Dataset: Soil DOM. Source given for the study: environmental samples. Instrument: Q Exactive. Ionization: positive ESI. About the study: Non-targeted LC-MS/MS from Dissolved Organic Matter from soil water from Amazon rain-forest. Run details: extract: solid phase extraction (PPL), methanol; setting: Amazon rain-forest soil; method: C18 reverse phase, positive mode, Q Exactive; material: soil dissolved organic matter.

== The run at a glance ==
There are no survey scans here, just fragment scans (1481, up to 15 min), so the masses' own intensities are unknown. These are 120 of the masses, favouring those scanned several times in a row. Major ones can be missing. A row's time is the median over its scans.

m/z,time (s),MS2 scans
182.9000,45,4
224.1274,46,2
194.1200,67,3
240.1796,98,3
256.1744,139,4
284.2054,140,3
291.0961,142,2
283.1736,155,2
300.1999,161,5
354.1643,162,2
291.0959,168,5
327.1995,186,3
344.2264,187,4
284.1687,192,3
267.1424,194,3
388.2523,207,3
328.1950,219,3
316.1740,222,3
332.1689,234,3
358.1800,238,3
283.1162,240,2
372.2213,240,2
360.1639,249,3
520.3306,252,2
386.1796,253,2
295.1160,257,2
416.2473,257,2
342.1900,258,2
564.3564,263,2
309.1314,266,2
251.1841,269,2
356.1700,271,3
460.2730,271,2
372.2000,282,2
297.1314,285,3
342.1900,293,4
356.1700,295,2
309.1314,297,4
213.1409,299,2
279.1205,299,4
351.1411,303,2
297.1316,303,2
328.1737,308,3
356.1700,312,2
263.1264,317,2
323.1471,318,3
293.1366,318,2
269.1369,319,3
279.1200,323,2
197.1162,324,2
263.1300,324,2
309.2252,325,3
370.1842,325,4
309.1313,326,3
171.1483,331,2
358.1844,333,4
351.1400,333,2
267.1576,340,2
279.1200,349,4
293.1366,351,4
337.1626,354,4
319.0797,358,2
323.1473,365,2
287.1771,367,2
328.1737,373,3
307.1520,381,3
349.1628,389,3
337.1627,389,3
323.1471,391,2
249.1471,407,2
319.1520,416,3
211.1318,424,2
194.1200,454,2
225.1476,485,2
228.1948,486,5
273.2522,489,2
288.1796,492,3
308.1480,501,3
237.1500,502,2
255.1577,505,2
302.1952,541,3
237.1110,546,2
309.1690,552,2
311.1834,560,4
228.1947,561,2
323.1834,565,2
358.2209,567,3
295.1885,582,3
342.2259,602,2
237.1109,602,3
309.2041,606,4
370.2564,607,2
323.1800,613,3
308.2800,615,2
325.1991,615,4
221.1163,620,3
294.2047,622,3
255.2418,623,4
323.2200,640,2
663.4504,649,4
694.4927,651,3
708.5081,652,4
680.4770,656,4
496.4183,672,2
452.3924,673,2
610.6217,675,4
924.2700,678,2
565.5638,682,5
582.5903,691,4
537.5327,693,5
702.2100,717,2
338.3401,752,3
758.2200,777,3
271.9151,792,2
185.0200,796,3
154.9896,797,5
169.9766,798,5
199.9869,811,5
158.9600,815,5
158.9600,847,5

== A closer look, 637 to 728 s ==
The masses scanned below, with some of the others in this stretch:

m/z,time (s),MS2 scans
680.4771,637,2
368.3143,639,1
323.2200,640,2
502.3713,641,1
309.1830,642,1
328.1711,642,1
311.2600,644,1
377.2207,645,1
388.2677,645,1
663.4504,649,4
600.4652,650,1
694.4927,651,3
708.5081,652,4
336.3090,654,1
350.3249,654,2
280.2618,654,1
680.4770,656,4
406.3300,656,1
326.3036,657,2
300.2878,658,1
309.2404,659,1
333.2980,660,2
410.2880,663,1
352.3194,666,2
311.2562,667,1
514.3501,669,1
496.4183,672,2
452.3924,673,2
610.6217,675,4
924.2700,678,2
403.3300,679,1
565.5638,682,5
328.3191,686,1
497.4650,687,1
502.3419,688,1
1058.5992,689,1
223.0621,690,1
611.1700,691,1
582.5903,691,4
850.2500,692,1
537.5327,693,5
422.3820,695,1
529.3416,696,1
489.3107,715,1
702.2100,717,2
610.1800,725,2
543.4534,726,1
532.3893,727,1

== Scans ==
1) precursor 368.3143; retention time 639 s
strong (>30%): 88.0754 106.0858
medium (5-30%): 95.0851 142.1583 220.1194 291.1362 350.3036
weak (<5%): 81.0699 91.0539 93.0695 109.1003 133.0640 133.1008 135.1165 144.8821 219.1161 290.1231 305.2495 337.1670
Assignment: A weak lead: FA 18:2 amide of diethanolamine, C22H41NO3, [M+H]+. (p = 0.67).
Peak formulas, by exact mass: 88.0754 C4H10NO+ | 95.0851 C7H11+ | 106.0858 C4H12NO2+ | 142.1583 C9H20N+ | 350.3036 C22H40NO2+ (loss of H2O)

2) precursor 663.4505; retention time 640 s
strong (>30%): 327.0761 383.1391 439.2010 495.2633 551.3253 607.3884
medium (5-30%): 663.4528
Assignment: Composition C42H64O4P+; not identified further. (p = 0.99).
Peak formulas, by exact mass: 327.0761 C18H16O4P+ | 383.1391 C22H24O4P+ | 439.2010 C26H32O4P+ | 495.2633 C30H40O4P+ (loss of C12H24) | 551.3253 C34H48O4P+ (loss of C8H16) | 607.3884 C38H56O4P+ (loss of C4H8) | 663.4528 precursor

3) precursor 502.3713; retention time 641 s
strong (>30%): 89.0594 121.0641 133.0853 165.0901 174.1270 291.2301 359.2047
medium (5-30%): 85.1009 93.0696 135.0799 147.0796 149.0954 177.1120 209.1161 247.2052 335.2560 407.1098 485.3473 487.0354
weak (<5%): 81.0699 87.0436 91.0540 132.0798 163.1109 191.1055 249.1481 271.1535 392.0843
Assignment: Composition C27H52NO7+; not identified further. (p = 1.00). Likely class: Benzene and substituted derivatives.
Peak formulas, by exact mass: 85.1009 C6H13+ | 87.0436 C4H7O2+ | 93.0696 C7H9+ | 121.0641 C8H9O+ | 135.0799 C9H11O+ | 147.0796 C10H11O+ | 149.0954 C10H13O+ | 163.1109 C11H15O+ | 165.0901 C10H13O2+ | 174.1270 C12H16N+ | 209.1161 C12H17O3+ | 247.2052 C17H27O+ | 359.2047 C18H31O7+ (loss of C9H21N)

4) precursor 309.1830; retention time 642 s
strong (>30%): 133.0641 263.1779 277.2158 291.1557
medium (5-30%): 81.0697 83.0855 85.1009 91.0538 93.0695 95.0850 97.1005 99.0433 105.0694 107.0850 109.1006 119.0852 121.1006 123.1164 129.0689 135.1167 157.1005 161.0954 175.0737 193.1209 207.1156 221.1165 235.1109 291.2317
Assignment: Ion formula probably C21H25O2+. (p = 0.80).
Peak formulas, by exact mass: 81.0697 C6H9+ | 83.0855 C6H11+ | 85.1009 C6H13+ | 91.0538 C7H7+ | 93.0695 C7H9+ | 95.0850 C7H11+ | 97.1005 C7H13+ | 99.0433 C5H7O2+ | 105.0694 C8H9+ | 107.0850 C8H11+ | 109.1006 C8H13+ | 119.0852 C9H11+ (loss of C12H14O2) | 121.1006 C9H13+ (loss of C12H12O2) | 123.1164 C9H15+ (loss of C12H10O2) | 129.0689 C10H9+ (loss of C11H16O2) | 133.0641 C9H9O+ (loss of C12H16O) | 135.1167 C10H15+ (loss of C11H10O2) | 157.1005 C12H13+ (loss of C9H12O2) | 161.0954 C11H13O+ (loss of C10H12O) | 175.0737 C11H11O2+ (loss of C10H14) | 193.1209 C12H17O2+ (loss of C9H8) | 207.1156 C16H15+ (loss of C5H10O2) | 235.1109 C17H15O+ (loss of C4H10O) | 263.1779 C20H23+ (loss of CH2O2)

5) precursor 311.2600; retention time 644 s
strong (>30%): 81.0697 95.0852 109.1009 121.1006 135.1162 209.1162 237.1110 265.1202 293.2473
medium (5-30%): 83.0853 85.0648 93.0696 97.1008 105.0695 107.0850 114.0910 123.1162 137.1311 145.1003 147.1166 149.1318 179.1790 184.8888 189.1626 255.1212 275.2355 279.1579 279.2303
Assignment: Fragments with one fitting formula: 109.1009 C8H13+, 107.0850 C8H11+, 105.0695 C8H9+, 97.1008 C7H13+, 95.0852 C7H11+, 93.0696 C7H9+, 85.0648 C5H9O+, 83.0853 C6H11+, 81.0697 C6H9+.

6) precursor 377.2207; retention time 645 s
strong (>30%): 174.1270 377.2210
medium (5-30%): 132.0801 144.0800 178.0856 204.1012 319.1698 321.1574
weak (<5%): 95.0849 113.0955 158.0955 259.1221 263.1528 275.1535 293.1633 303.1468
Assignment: Composition C24H29N2O2+; not identified further. (p = 0.99).
Peak formulas, by exact mass: 132.0801 C9H10N+ | 144.0800 C10H10N+ | 174.1270 C12H16N+ | 178.0856 C10H12NO2+ (loss of C14H17N) | 204.1012 C12H14NO2+ (loss of C12H15N) | 321.1574 C20H21N2O2+ (loss of C4H8) | 377.2210 precursor

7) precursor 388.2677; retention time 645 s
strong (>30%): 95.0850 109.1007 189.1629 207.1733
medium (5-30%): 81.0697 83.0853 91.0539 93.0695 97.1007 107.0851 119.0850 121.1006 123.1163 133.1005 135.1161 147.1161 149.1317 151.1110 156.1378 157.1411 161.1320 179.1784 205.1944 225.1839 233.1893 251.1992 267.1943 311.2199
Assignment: Likely formula C20H34O6 ([M+NH4]+, ion C20H38NO6+). (p = 0.99).
Peak formulas, by exact mass: 81.0697 C6H9+ | 83.0853 C6H11+ | 91.0539 C7H7+ | 93.0695 C7H9+ | 95.0850 C7H11+ | 97.1007 C7H13+ | 107.0851 C8H11+ | 109.1007 C8H13+ | 119.0850 C9H11+ | 121.1006 C9H13+ | 123.1163 C9H15+ | 133.1005 C10H13+ | 135.1161 C10H15+ | 147.1161 C11H15+ | 149.1317 C11H17+ | 151.1110 C10H15O+ | 156.1378 C9H18NO+ | 161.1320 C12H17+ | 179.1784 C13H23+ | 189.1629 C14H21+ | 205.1944 C15H25+ (loss of C5H13NO6) | 207.1733 C14H23O+ (loss of C6H15NO5) | 225.1839 C14H25O2+ (loss of C6H13NO4) | 251.1992 C16H27O2+ (loss of C4H11NO4) | 267.1943 C16H27O3+ (loss of C4H11NO3) | 311.2199 C18H31O4+ (loss of C2H7NO2)

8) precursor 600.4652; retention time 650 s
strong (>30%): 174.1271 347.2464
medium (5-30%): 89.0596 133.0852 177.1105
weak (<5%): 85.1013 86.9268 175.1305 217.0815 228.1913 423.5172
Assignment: Composition C30H66NO10+; not identified further. (p = 0.99). Likely class: Organooxygen compounds.
Peak formulas, by exact mass: 89.0596 C4H9O2+ | 133.0852 C6H13O3+ | 174.1271 C12H16N+ | 177.1105 C8H17O4+

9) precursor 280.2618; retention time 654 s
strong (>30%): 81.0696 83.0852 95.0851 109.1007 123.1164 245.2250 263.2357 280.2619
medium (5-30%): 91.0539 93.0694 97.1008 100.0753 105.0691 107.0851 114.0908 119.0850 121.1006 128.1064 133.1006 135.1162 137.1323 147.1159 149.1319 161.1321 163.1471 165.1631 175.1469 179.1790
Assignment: Composition C18H34NO+; not identified further. (p = 1.00).
Peak formulas, by exact mass: 81.0696 C6H9+ (loss of C12H25NO) | 83.0852 C6H11+ (loss of C12H23NO) | 91.0539 C7H7+ | 93.0694 C7H9+ (loss of C11H25NO) | 95.0851 C7H11+ (loss of C11H23NO) | 97.1008 C7H13+ (loss of C11H21NO) | 100.0753 C5H10NO+ (loss of C13H24) | 105.0691 C8H9+ | 107.0851 C8H11+ (loss of C10H23NO) | 109.1007 C8H13+ (loss of C10H21NO) | 114.0908 C6H12NO+ (loss of C12H22) | 119.0850 C9H11+ | 121.1006 C9H13+ (loss of C9H21NO) | 123.1164 C9H15+ (loss of C9H19NO) | 128.1064 C7H14NO+ (loss of C11H20) | 133.1006 C10H13+ | 135.1162 C10H15+ (loss of C8H19NO) | 137.1323 C10H17+ (loss of C8H17NO) | 147.1159 C11H15+ | 149.1319 C11H17+ (loss of C7H17NO) | 163.1471 C12H19+ (loss of C6H15NO) | 165.1631 C12H21+ (loss of C6H13NO) | 179.1790 C13H23+ (loss of C5H11NO) | 245.2250 C18H29+ (loss of H2O + NH3) | 263.2357 C18H31O+ (loss of NH3) | 280.2619 precursor

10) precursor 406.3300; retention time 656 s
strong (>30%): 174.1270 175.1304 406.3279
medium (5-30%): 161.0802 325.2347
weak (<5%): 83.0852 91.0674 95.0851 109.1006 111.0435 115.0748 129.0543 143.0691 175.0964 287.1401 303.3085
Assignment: Fragments with one fitting formula: 174.1270 C12H16N+, 161.0802 C7H13O4+, 115.0748 C6H11O2+, 111.0435 C6H7O2+.

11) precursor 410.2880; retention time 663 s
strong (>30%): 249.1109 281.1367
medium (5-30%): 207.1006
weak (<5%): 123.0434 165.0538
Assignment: Candidate ion formulas, none certain: C23H40NO5+, score 0.13.

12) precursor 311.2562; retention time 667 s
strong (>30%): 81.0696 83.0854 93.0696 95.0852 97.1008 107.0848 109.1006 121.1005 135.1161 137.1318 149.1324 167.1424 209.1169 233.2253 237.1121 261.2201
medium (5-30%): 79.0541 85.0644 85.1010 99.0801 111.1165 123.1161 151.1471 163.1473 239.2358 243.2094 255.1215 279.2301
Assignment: Level 3: related to FA 16:1 methyl ester, with +C2H2O (+42.0106 Da). 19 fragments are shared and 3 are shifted. Formula C19H34O3, [M+H]+. The link is tentative.
Peak formulas, by exact mass: 81.0696 C6H9+ | 83.0854 C6H11+ | 85.1010 C6H13+ | 93.0696 C7H9+ | 95.0852 C7H11+ | 97.1008 C7H13+ | 99.0801 C6H11O+ | 107.0848 C8H11+ | 109.1006 C8H13+ | 111.1165 C8H15+ | 121.1005 C9H13+ (loss of C10H22O3) | 123.1161 C9H15+ (loss of C10H20O3) | 135.1161 C10H15+ (loss of C9H20O3) | 137.1318 C10H17+ (loss of C9H18O3) | 149.1324 C11H17+ (loss of C8H18O3) | 163.1473 C12H19+ (loss of C7H16O3) | 167.1424 C11H19O+ (loss of C8H16O2) | 261.2201 C18H29O+ | 279.2301 C18H31O2+ (loss of CH4O)

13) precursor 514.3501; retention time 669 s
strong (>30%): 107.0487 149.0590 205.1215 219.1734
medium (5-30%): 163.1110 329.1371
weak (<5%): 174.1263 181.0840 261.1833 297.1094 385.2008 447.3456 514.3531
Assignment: Composition C31H48NO5+; not identified further. (p = 0.95).
Peak formulas, by exact mass: 107.0487 C7H7O+ | 149.0590 C9H9O2+ | 163.1110 C11H15O+ | 205.1215 C13H17O2+ | 219.1734 C15H23O+ | 329.1371 C19H21O5+ (loss of C12H27N) | 514.3531 precursor

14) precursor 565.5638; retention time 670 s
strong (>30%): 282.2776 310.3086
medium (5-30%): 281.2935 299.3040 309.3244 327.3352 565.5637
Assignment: Composition C36H73N2O2+; not identified further. (p = 1.00).
Peak formulas, by exact mass: 281.2935 C18H37N2+ | 282.2776 C18H36NO+ | 299.3040 C18H39N2O+ | 309.3244 C20H41N2+ | 310.3086 C20H40NO+ | 327.3352 C20H43N2O+ | 565.5637 precursor

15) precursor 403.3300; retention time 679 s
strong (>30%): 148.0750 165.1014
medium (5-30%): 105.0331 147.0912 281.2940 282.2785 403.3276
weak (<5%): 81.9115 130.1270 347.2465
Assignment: Likely formula C25H42N2O2 ([M+H]+, ion C25H43N2O2+). (p = 0.99).
Peak formulas, by exact mass: 105.0331 C7H5O+ | 147.0912 C9H11N2+ | 148.0750 C9H10NO+ | 165.1014 C9H13N2O+ | 281.2940 C18H37N2+ (loss of C7H6O2) | 282.2785 C18H36NO+ (loss of C7H7NO) | 403.3276 precursor

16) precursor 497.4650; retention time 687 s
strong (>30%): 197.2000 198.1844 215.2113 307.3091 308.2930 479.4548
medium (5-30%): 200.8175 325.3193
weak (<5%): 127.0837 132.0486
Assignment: Likely formula C30H60N2O3 ([M+H]+, ion C30H61N2O3+). (p = 0.98). Likely class: Fatty Acyls.
Peak formulas, by exact mass: 197.2000 C12H25N2+ | 198.1844 C12H24NO+ | 215.2113 C12H27N2O+ | 307.3091 C20H39N2+ (loss of C10H22O3) | 308.2930 C20H38NO+ (loss of C10H23NO2) | 325.3193 C20H41N2O+ (loss of C10H20O2) | 479.4548 C30H59N2O2+ (loss of H2O)
Possible structures for C30H60N2O3 [M+H]+ (probability): N-[2-(decanoylamino)ethyl]-12-hydroxyoctadecanamide, CCCCCCCCCC(=O)NCCNC(=O)CCCCCCCCCCC(O)CCCCCC: 48% | none of these: 52%

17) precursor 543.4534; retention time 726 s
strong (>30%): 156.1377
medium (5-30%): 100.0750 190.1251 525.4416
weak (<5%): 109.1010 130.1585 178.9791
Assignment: Ion formula probably C31H63N2O3S+. (p = 0.60).
Peak formulas, by exact mass: 100.0750 C5H10NO+ | 109.1010 C8H13+ | 130.1585 C8H20N+ | 156.1377 C9H18NO+ | 190.1251 C9H20NOS+ | 525.4416 C31H61N2O2S+ (loss of H2O)

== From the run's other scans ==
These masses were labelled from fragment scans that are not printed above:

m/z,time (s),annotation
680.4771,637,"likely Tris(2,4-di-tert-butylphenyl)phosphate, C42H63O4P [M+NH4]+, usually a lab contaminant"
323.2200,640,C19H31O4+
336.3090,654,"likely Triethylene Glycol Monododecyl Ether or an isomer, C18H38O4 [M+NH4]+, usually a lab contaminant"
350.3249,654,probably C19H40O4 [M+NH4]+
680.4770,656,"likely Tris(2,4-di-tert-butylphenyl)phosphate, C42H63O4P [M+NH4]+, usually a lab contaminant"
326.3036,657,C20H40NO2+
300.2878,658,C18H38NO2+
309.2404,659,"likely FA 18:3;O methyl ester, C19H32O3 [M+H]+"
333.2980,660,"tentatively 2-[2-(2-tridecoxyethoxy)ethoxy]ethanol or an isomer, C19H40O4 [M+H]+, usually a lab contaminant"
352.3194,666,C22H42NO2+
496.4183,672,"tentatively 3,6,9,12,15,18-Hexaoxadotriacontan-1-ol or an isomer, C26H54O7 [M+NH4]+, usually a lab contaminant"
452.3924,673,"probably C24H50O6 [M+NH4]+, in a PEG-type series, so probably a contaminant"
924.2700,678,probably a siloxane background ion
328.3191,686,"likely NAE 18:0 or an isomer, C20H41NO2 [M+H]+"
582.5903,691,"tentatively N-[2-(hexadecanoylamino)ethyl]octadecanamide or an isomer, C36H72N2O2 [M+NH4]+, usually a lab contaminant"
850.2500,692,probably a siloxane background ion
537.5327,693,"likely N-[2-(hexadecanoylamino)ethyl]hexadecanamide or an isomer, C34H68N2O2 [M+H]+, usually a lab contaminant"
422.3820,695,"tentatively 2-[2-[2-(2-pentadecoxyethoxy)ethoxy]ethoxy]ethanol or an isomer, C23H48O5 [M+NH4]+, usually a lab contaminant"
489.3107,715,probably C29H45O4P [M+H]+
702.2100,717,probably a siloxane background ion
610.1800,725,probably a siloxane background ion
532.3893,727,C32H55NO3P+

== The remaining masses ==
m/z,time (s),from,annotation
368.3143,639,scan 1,"tentatively FA 18:2 amide of diethanolamine, C22H41NO3 [M+H]+, usually a lab contaminant"
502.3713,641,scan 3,C27H52NO7+
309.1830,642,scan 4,tentatively C21H25O2+
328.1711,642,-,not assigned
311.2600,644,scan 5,not assigned
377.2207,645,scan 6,C24H29N2O2+
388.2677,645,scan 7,probably C20H34O6 [M+NH4]+
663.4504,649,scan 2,C42H64O4P+
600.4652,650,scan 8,"C30H66NO10+, in a PEG-type series, so probably a contaminant"
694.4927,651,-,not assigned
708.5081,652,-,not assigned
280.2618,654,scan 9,C18H34NO+
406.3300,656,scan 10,not assigned
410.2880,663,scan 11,not assigned
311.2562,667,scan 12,probably C19H34O3 [M+H]+
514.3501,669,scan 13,C31H48NO5+
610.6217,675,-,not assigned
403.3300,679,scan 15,probably C25H42N2O2 [M+H]+
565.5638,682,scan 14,C36H73N2O2+
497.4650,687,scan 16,probably C30H60N2O3 [M+H]+
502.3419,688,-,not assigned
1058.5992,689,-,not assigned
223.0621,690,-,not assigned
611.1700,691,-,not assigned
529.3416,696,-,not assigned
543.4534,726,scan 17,tentatively C31H63N2O3S+